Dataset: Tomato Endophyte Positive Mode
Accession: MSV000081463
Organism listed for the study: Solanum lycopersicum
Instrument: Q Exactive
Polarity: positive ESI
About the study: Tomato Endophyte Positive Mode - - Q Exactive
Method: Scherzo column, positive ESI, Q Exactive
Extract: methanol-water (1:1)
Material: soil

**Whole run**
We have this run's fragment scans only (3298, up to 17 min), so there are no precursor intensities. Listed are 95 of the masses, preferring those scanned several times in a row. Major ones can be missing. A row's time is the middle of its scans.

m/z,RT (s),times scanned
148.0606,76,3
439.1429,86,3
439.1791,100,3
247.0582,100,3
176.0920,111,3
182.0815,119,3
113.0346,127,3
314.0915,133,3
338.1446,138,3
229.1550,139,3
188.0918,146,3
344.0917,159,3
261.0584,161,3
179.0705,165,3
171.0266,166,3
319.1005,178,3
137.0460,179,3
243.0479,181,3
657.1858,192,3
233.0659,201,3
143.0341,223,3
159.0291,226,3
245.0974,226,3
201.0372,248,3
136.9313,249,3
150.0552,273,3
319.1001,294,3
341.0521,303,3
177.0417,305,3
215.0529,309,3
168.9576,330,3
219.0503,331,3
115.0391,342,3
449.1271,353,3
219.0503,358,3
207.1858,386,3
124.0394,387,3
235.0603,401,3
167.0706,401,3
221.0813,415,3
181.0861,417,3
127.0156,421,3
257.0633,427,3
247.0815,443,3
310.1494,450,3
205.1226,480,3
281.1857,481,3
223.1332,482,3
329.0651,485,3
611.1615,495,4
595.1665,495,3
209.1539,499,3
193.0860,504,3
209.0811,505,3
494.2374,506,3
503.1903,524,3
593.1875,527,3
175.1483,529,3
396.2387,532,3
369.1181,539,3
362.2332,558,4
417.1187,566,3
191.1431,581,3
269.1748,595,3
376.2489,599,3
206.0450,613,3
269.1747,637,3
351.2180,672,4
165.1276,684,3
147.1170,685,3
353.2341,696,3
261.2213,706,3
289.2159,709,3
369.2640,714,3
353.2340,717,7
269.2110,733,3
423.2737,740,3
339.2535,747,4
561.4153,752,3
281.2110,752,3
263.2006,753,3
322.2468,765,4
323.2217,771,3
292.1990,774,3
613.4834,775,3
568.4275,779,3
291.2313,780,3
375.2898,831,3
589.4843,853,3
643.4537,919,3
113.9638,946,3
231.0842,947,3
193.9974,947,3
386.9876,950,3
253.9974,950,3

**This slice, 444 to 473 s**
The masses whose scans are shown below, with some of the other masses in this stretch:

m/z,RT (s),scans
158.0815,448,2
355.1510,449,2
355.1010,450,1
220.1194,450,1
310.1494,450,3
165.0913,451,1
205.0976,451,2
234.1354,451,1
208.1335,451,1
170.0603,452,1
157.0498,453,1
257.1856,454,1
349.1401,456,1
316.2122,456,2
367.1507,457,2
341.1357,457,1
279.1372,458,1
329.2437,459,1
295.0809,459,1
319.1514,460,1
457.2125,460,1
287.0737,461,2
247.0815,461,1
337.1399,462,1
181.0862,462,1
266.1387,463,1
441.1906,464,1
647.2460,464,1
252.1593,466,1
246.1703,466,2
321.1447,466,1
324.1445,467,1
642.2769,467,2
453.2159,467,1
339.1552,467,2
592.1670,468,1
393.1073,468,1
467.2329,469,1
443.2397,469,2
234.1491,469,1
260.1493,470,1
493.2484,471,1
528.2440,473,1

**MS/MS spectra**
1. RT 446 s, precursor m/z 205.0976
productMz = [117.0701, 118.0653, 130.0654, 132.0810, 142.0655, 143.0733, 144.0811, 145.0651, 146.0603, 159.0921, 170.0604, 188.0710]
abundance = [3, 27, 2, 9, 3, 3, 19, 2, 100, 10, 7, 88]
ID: Neutral formula C11H12N2O2 ([M+H]+); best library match Tryptophan, SMILES NC(Cc1c[nH]c2ccccc12)C(=O)O. The spectrum does not separate it from O=C(O)CNCc1c[nH]c2ccccc12.
Peak formulas, by exact mass: m/z 188.0710 C11H10NO2+ | m/z 170.0604 C11H8NO+ | m/z 159.0921 C10H11N2+ | m/z 146.0603 C9H8NO+ | m/z 144.0811 C10H10N+ | m/z 142.0655 C10H8N+ | m/z 132.0810 C9H10N+ | m/z 130.0654 C9H8N+ | m/z 118.0653 C8H8N+ | m/z 117.0701 C9H9+

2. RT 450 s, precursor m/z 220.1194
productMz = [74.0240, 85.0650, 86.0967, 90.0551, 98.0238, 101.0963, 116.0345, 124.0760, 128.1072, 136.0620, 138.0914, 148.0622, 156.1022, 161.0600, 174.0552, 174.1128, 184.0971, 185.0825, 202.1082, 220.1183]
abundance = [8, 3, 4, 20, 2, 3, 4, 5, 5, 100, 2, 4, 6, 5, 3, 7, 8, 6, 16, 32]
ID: Best structure, with high confidence: Zeatin, CC(=CCNc1nc[nH]c2ncnc1-2)CO (C10H13N5O, [M+H]+). Class: Imidazopyrimidines.
Possible structures for C10H13N5O [M+H]+ (probability): Zeatin, CC(=CCNc1nc[nH]c2ncnc1-2)CO, p=0.90 | none of these, p=0.10
Peak formulas, by exact mass: m/z 220.1183 precursor | m/z 202.1082 C10H12N5+ | m/z 185.0825 C10H9N4+ | m/z 136.0620 C5H6N5+ protonated adenine | m/z 124.0760 C7H10NO+

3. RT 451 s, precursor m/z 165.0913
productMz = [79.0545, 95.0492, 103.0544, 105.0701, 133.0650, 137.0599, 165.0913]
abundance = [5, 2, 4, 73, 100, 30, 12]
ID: Ion formula C10H13O2+; adduct and structure open. Class: Phenols.
Peak formulas, by exact mass: m/z 165.0913 precursor | m/z 137.0599 C8H9O2+ | m/z 133.0650 C9H9O+ | m/z 105.0701 C8H9+ | m/z 103.0544 C8H7+ | m/z 79.0545 C6H7+

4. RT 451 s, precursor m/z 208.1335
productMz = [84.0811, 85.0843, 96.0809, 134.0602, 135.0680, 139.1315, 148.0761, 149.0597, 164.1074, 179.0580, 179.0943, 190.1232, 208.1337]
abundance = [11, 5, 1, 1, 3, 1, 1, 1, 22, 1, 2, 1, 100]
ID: Ion formula C12H18NO2+; adduct and structure open.
Peak formulas, by exact mass: m/z 208.1337 precursor | m/z 190.1232 C12H16NO+ | m/z 164.1074 C10H14NO+ | m/z 149.0597 C9H9O2+ | m/z 135.0680 C8H9NO+• | m/z 84.0811 C5H10N+

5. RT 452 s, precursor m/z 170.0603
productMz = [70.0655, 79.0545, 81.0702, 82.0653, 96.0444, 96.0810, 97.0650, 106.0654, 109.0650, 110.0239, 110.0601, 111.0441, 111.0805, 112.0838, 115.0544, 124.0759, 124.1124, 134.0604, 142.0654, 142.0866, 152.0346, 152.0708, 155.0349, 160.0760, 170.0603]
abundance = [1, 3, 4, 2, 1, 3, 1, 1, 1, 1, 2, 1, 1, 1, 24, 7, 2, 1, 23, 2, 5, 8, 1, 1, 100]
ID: Ion formula C11H8NO+; adduct and structure open.
Peak formulas, by exact mass: m/z 170.0603 precursor | m/z 142.0654 C10H8N+ | m/z 115.0544 C9H7+

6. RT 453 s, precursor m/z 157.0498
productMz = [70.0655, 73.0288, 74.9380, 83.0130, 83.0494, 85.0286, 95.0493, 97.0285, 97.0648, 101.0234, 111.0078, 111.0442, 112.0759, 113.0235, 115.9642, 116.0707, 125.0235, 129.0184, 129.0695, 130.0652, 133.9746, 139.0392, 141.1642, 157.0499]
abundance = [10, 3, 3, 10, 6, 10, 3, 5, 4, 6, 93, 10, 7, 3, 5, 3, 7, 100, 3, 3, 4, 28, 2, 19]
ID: Ion formula C7H9O4+; adduct and structure open.
Peak formulas, by exact mass: m/z 157.0499 precursor | m/z 139.0392 C7H7O3+ | m/z 129.0184 C5H5O4+ | m/z 125.0235 C6H5O3+ | m/z 111.0442 C6H7O2+ | m/z 111.0078 C5H3O3+ | m/z 101.0234 C4H5O3+ | m/z 97.0285 C5H5O2+ | m/z 85.0286 C4H5O2+ | m/z 83.0494 C5H7O+ | m/z 83.0130 C4H3O2+

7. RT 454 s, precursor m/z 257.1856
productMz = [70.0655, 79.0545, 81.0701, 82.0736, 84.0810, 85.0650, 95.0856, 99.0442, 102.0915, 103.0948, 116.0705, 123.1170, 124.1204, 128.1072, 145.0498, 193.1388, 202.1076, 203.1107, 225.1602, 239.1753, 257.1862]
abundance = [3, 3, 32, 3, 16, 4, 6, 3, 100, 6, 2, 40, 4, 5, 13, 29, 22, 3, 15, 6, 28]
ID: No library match. Formula candidates: C13H25N2O3+ 0.81. The first would be C13H24N2O3 as [M+H]+. If C13H25N2O3+: fragment formulas: 239.1753 C13H23N2O2+, 225.1602 C12H21N2O2+, 128.1072 C7H14NO+, 123.1170 C9H15+, 102.0915 C5H12NO+, 95.0856 C7H11+, 85.0650 C5H9O+, 84.0810 C5H10N+, 81.0701 C6H9+. Precursor loses CH4O to 225.1602.

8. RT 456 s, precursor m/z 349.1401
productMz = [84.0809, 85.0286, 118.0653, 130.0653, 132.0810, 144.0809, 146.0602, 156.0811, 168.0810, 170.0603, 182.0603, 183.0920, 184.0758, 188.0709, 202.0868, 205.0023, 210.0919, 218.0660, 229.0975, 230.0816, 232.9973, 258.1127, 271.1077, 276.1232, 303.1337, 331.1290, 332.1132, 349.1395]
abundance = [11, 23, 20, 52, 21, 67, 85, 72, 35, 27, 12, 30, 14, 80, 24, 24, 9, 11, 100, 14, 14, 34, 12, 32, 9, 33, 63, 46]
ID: Ion formula C17H21N2O6+; adduct and structure open.
Peak formulas, by exact mass: m/z 349.1395 precursor | m/z 332.1132 C17H18NO6+ | m/z 331.1290 C17H19N2O5+ | m/z 303.1337 C16H19N2O4+ | m/z 276.1232 C15H18NO4+ | m/z 271.1077 C15H15N2O3+ | m/z 258.1127 C15H16NO3+ | m/z 230.0816 C13H12NO3+ | m/z 229.0975 C13H13N2O2+ | m/z 218.0660 C8H12NO6+ | m/z 210.0919 C14H12NO+ | m/z 202.0868 C12H12NO2+ | m/z 188.0709 C11H10NO2+ | m/z 184.0758 C12H10NO+ | m/z 183.0920 C12H11N2+ | m/z 182.0603 C12H8NO+ | m/z 170.0603 C11H8NO+ | m/z 168.0810 C12H10N+ | m/z 156.0811 C11H10N+ | m/z 146.0602 C9H8NO+ | m/z 144.0809 C10H10N+ | m/z 132.0810 C9H10N+ | m/z 130.0653 C9H8N+ | m/z 118.0653 C8H8N+ | m/z 85.0286 C4H5O2+ | m/z 84.0809 C5H10N+

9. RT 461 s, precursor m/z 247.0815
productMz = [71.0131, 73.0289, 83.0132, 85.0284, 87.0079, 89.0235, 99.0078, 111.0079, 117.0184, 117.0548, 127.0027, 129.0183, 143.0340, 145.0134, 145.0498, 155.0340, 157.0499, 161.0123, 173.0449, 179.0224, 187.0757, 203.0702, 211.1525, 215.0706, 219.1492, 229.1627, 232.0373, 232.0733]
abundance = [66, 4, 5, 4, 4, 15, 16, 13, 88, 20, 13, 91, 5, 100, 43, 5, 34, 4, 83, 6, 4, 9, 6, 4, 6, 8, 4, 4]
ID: C10H15O7+; most likely C10H14O7 as [M+H]+. No structure assigned.
Peak formulas, by exact mass: m/z 173.0449 C7H9O5+ | m/z 157.0499 C7H9O4+ | m/z 155.0340 C7H7O4+ | m/z 145.0498 C6H9O4+ | m/z 145.0134 C5H5O5+ | m/z 143.0340 C6H7O4+ | m/z 129.0183 C5H5O4+ | m/z 127.0027 C5H3O4+ | m/z 117.0548 C5H9O3+ | m/z 117.0184 C4H5O4+ | m/z 111.0079 C5H3O3+ | m/z 99.0078 C4H3O3+ | m/z 89.0235 C3H5O3+ | m/z 85.0284 C4H5O2+ | m/z 83.0132 C4H3O2+ | m/z 71.0131 C3H3O2+

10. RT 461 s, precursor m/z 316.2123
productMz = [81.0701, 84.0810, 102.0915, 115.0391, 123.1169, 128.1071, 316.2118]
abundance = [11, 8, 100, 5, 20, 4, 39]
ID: C16H30NO5+; most likely C16H29NO5 as [M+H]+. No structure assigned.
Possible structures for C16H29NO5 [M+H]+ (probability): COC(=O)CCC(=O)OCCN1C(C)(C)CC(O)CC1(C)C, p=0.11 | CC1(C)CC(OC(=O)CCCC(=O)O)CC(C)(C)N1CCO (in silico), p=0.03 | COC(=O)CCC(=O)OC1CC(C)(C)N(CCO)C(C)(C)C1 (in silico), p=0.03 | none of these, p=0.83
Peak formulas, by exact mass: m/z 316.2118 precursor | m/z 123.1169 C9H15+ | m/z 115.0391 C5H7O3+ | m/z 102.0915 C5H12NO+ | m/z 84.0810 C5H10N+ | m/z 81.0701 C6H9+

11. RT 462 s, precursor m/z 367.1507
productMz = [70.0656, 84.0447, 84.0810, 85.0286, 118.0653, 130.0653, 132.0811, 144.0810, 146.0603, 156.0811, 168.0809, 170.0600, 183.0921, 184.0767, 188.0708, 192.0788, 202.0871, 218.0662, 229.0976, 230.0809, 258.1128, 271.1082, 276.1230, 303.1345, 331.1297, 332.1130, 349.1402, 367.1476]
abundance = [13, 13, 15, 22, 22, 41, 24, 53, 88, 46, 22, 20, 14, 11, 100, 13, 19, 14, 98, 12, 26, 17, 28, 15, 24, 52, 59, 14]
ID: [M+H]+ of C17H22N2O7. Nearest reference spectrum 1-beta-D-Glucopyranosyl-L-tryptophan, NC(Cc1cn(C2OC(CO)C(O)C(O)C2O)c2ccccc12)C(=O)O; the fit is partial, so an isomer is as likely.
Peak formulas, by exact mass: m/z 367.1476 precursor | m/z 332.1130 C17H18NO6+ | m/z 303.1345 C16H19N2O4+ | m/z 276.1230 C15H18NO4+ | m/z 258.1128 C15H16NO3+ | m/z 230.0809 C13H12NO3+ | m/z 229.0976 C13H13N2O2+ | m/z 218.0662 C8H12NO6+ | m/z 202.0871 C12H12NO2+ | m/z 188.0708 C11H10NO2+ | m/z 184.0767 C12H10NO+ | m/z 183.0921 C12H11N2+ | m/z 170.0600 C11H8NO+ | m/z 168.0809 C12H10N+ | m/z 156.0811 C11H10N+ | m/z 146.0603 C9H8NO+ | m/z 144.0810 C10H10N+ | m/z 132.0811 C9H10N+ | m/z 130.0653 C9H8N+ | m/z 118.0653 C8H8N+ | m/z 85.0286 C4H5O2+

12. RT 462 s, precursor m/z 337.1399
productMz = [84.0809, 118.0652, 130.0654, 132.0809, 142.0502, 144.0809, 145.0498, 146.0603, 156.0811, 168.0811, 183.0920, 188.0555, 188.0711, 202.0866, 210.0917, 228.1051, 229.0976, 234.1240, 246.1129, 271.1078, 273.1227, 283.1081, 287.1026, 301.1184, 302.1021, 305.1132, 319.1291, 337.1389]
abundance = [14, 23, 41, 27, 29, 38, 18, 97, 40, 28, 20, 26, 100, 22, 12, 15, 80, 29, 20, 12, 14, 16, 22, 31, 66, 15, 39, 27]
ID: C16H21N2O6+; most likely C16H20N2O6 as [M+H]+. No structure assigned.
Possible structures for C16H20N2O6 [M+H]+ (probability): NC(Cc1cn(C2OCC(O)C(O)C2O)c2ccccc12)C(=O)O, p=0.08 | NC(Cc1c(C2OCC(O)C(O)C2O)[nH]c2ccccc12)C(=O)O, p=0.08 | NC(Cc1cn(C2OC(CO)C(O)C2O)c2ccccc12)C(=O)O (in silico), p=0.05 | O=C(O)C1Cc2c([nH]c3ccccc23)C(C(O)C(O)C(O)CO)N1, p=0.05 | none of these, p=0.74
Peak formulas, by exact mass: m/z 337.1389 precursor | m/z 319.1291 C16H19N2O5+ | m/z 305.1132 C15H17N2O5+ | m/z 302.1021 C16H16NO5+ | m/z 301.1184 C16H17N2O4+ | m/z 287.1026 C15H15N2O4+ | m/z 283.1081 C16H15N2O3+ | m/z 273.1227 C15H17N2O3+ | m/z 271.1078 C15H15N2O3+ | m/z 246.1129 C14H16NO3+ | m/z 229.0976 C13H13N2O2+ | m/z 210.0917 C14H12NO+ | m/z 202.0866 C12H12NO2+ | m/z 188.0711 C11H10NO2+ | m/z 188.0555 C7H10NO5+ | m/z 183.0920 C12H11N2+ | m/z 168.0811 C12H10N+ | m/z 156.0811 C11H10N+ | m/z 146.0603 C9H8NO+ | m/z 145.0498 C6H9O4+ | m/z 144.0809 C10H10N+ | m/z 142.0502 C6H8NO3+ | m/z 132.0809 C9H10N+ | m/z 130.0654 C9H8N+ | m/z 118.0652 C8H8N+ | m/z 84.0809 C5H10N+

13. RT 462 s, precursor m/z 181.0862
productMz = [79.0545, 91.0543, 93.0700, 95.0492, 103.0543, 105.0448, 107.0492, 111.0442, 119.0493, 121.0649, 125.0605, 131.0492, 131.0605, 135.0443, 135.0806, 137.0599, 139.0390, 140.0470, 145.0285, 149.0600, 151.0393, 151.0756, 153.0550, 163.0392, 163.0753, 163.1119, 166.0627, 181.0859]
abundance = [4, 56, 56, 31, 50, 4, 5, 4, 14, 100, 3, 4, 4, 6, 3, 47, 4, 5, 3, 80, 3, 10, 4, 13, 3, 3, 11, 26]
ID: Ion formula C10H13O3+; adduct and structure open.
Peak formulas, by exact mass: m/z 181.0859 precursor | m/z 166.0627 C9H10O3+• | m/z 151.0756 C9H11O2+ | m/z 149.0600 C9H9O2+ | m/z 137.0599 C8H9O2+ | m/z 135.0443 C8H7O2+ | m/z 131.0492 C9H7O+ | m/z 121.0649 C8H9O+ | m/z 119.0493 C8H7O+ | m/z 111.0442 C6H7O2+ | m/z 107.0492 C7H7O+ | m/z 103.0543 C8H7+ | m/z 95.0492 C6H7O+ | m/z 93.0700 C7H9+ | m/z 91.0543 C7H7+ | m/z 79.0545 C6H7+

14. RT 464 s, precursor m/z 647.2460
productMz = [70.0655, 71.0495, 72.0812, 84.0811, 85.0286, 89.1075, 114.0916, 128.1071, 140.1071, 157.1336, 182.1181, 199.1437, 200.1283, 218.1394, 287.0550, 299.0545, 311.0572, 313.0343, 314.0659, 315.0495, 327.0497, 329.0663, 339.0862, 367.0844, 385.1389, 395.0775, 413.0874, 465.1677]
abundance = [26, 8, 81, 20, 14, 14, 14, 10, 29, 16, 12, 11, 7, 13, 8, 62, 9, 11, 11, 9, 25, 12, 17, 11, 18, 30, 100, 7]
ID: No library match. Formula candidates: C31H39N2O13+ 0.09. Low-mass fragments fit 157.1336 C8H17N2O+, 140.1071 C8H14NO+, 128.1071 C7H14NO+, 114.0916 C6H12NO+, 89.1075 C4H13N2+, 85.0286 C4H5O2+, 84.0811 C5H10N+, 72.0812 C4H10N+, 71.0495 C4H7O+, 70.0655 C4H8N+. Possible markers: 84.0811 (lysine or pipecolate immonium), 70.0655 (proline immonium).

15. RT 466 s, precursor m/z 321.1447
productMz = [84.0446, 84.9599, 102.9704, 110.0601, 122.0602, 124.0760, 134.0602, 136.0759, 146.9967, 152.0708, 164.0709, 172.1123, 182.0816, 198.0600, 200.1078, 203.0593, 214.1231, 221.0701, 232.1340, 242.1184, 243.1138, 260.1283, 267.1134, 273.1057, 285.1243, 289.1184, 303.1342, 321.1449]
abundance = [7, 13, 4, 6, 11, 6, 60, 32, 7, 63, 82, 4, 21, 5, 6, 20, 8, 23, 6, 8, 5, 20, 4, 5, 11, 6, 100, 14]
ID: Ion formula C16H21N2O5+; adduct and structure open.
Possible structures for C16H20N2O5 [M+H]+ (probability): CC1=C(O)C(=CO)C(CO)=CN1Cc1cnc(C)c(O)c1CO, p=0.07 | Cc1ncc(CO)c(Cc2nc(C)c(O)c(CO)c2CO)c1O, p=0.05 | Cc1ncc(Cc2nc(C)c(O)c(CO)c2CO)c(CO)c1O, p=0.04 | none of these, p=0.84
Peak formulas, by exact mass: m/z 321.1449 precursor | m/z 303.1342 C16H19N2O4+ | m/z 289.1184 C15H17N2O4+ | m/z 285.1243 C16H17N2O3+ | m/z 260.1283 C15H18NO3+ | m/z 243.1138 C14H15N2O2+ | m/z 242.1184 C15H16NO2+ | m/z 232.1340 C14H18NO2+ | m/z 214.1231 C14H16NO+ | m/z 200.1078 C13H14NO+ | m/z 182.0816 C9H12NO3+ | m/z 164.0709 C9H10NO2+ | m/z 152.0708 C8H10NO2+ | m/z 136.0759 C8H10NO+ | m/z 134.0602 C8H8NO+ | m/z 124.0760 C7H10NO+ | m/z 122.0602 C7H8NO+ | m/z 110.0601 C6H8NO+ | m/z 84.0446 C4H6NO+

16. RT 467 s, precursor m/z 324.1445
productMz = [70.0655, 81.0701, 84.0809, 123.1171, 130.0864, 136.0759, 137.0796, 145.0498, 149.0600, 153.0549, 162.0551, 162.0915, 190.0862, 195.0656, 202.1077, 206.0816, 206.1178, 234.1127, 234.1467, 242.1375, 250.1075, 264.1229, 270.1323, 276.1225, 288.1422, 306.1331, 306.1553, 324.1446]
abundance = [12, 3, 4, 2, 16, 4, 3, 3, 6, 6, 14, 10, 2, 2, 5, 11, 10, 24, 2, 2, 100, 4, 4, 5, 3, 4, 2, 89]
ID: C16H22NO6+; most likely C16H21NO6 as [M+H]+. No structure assigned.
Possible structures for C16H21NO6 [M+H]+ (probability): CC(=O)CCCC(=O)N(CCc1ccc(O)c(O)c1)C(=O)CO (in silico), p=0.13 | none of these, p=0.87
Peak formulas, by exact mass: m/z 324.1446 precursor | m/z 276.1225 C15H18NO4+ | m/z 264.1229 C14H18NO4+ | m/z 250.1075 C13H16NO4+ | m/z 234.1127 C13H16NO3+ | m/z 206.1178 C12H16NO2+ | m/z 206.0816 C11H12NO3+ | m/z 202.1077 C9H16NO4+ | m/z 162.0915 C10H12NO+ | m/z 162.0551 C9H8NO2+ | m/z 153.0549 C8H9O3+ | m/z 149.0600 C9H9O2+ | m/z 136.0759 C8H10NO+ | m/z 130.0864 C6H12NO2+ | m/z 70.0655 C4H8N+

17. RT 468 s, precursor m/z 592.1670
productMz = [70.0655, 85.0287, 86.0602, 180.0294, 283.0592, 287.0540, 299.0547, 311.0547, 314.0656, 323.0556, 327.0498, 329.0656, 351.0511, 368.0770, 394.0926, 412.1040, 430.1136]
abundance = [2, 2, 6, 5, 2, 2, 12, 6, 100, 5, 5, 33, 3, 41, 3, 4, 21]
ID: Tentative composition C27H30NO14+.
Peak formulas, by exact mass: m/z 430.1136 C21H20NO9+ | m/z 412.1040 C21H18NO8+ | m/z 368.0770 C19H14NO7+ | m/z 329.0656 C17H13O7+ | m/z 327.0498 C17H11O7+ | m/z 323.0556 C18H11O6+ | m/z 314.0656 C16H12NO6+ | m/z 311.0547 C17H11O6+ | m/z 299.0547 C16H11O6+ | m/z 180.0294 C8H6NO4+ | m/z 86.0602 C4H8NO+

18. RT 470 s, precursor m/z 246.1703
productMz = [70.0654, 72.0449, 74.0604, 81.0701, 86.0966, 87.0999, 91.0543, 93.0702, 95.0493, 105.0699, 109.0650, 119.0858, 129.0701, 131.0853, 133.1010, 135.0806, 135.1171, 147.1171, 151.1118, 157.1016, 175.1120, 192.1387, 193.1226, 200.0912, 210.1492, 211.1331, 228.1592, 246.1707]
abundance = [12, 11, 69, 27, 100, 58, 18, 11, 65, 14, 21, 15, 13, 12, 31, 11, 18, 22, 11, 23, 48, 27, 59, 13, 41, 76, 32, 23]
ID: Ion formula C12H24NO4+; adduct and structure open.
Peak formulas, by exact mass: m/z 246.1707 precursor | m/z 228.1592 C12H22NO3+ | m/z 211.1331 C12H19O3+ | m/z 210.1492 C12H20NO2+ | m/z 193.1226 C12H17O2+ | m/z 192.1387 C12H18NO+ | m/z 175.1120 C12H15O+ | m/z 157.1016 C12H13+ | m/z 151.1118 C10H15O+ | m/z 147.1171 C11H15+ | m/z 135.1171 C10H15+ | m/z 135.0806 C9H11O+ | m/z 133.1010 C10H13+ | m/z 131.0853 C10H11+ | m/z 129.0701 C10H9+ | m/z 119.0858 C9H11+ | m/z 109.0650 C7H9O+ | m/z 105.0699 C8H9+ | m/z 95.0493 C6H7O+ | m/z 93.0702 C7H9+ | m/z 91.0543 C7H7+ | m/z 86.0966 C5H12N+ | m/z 81.0701 C6H9+ | m/z 74.0604 C3H8NO+ | m/z 72.0449 C3H6NO+ | m/z 70.0654 C4H8N+

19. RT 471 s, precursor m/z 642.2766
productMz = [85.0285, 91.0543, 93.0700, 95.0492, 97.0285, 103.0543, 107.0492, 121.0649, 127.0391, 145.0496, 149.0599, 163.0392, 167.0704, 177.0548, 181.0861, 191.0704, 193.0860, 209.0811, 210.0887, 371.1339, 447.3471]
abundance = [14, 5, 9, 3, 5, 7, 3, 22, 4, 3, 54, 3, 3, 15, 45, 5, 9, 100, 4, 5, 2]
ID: C30H44NO14+; most likely C30H40O14 as [M+NH4]+. No structure assigned.
Peak formulas, by exact mass: m/z 371.1339 C17H23O9+ | m/z 209.0811 C11H13O4+ | m/z 193.0860 C11H13O3+ | m/z 191.0704 C11H11O3+ | m/z 181.0861 C10H13O3+ | m/z 177.0548 C10H9O3+ | m/z 149.0599 C9H9O2+ | m/z 121.0649 C8H9O+ | m/z 103.0543 C8H7+ | m/z 97.0285 C5H5O2+ | m/z 93.0700 C7H9+ | m/z 91.0543 C7H7+ | m/z 85.0285 C4H5O2+

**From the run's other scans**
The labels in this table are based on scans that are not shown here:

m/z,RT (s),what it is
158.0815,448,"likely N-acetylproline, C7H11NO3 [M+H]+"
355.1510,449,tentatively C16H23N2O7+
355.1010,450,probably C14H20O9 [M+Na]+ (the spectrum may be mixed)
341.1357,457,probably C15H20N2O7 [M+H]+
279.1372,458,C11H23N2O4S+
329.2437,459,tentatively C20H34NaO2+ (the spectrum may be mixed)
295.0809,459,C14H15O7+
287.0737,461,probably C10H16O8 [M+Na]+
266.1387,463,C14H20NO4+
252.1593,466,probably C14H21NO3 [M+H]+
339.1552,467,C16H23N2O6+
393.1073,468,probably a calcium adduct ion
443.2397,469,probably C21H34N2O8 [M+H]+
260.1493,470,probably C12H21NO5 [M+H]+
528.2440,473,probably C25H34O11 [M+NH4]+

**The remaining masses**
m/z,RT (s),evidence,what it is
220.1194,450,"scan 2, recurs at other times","Zeatin, C10H13N5O [M+H]+ (perhaps background, or a peak's tail)"
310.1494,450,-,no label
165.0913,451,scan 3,C10H13O2+
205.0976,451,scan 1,"putatively Tryptophan or an isomer, C11H12N2O2 [M+H]+"
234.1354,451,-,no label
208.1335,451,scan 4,C12H18NO2+
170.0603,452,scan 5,C11H8NO+
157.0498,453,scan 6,C7H9O4+
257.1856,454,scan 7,no label
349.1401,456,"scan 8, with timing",probably [M+H-H2O]+ of the molecule that gives 367.1507 (tentatively 1-beta-D-Glucopyranosyl-L-tryptophan or an isomer)
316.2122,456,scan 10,probably C16H29NO5 [M+H]+
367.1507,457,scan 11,"tentatively 1-beta-D-Glucopyranosyl-L-tryptophan or an isomer, C17H22N2O7 [M+H]+"
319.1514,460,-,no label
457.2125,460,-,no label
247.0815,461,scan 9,probably C10H14O7 [M+H]+
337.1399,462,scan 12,probably C16H20N2O6 [M+H]+
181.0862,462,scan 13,C10H13O3+
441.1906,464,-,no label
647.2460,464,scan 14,no label
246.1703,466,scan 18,C12H24NO4+
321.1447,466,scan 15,C16H21N2O5+
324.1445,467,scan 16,probably C16H21NO6 [M+H]+
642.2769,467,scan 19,probably C30H40O14 [M+NH4]+
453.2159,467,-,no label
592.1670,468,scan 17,tentatively C27H30NO14+
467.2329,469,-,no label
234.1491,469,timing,probably [M+H-H2O]+ of the molecule that gives 252.1593 (C14H21NO3)
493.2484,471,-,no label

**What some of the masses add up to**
- At 457 s, 2 masses probably come from one molecule, tentatively 1-beta-D-Glucopyranosyl-L-tryptophan or an isomer (C17H22N2O7): 367.1507 [M+H]+ and 349.1401 [M+H-H2O]+.
- At 466 s, 2 masses probably come from one molecule, C14H21NO3: 252.1593 [M+H]+ and 234.1491 [M+H-H2O]+.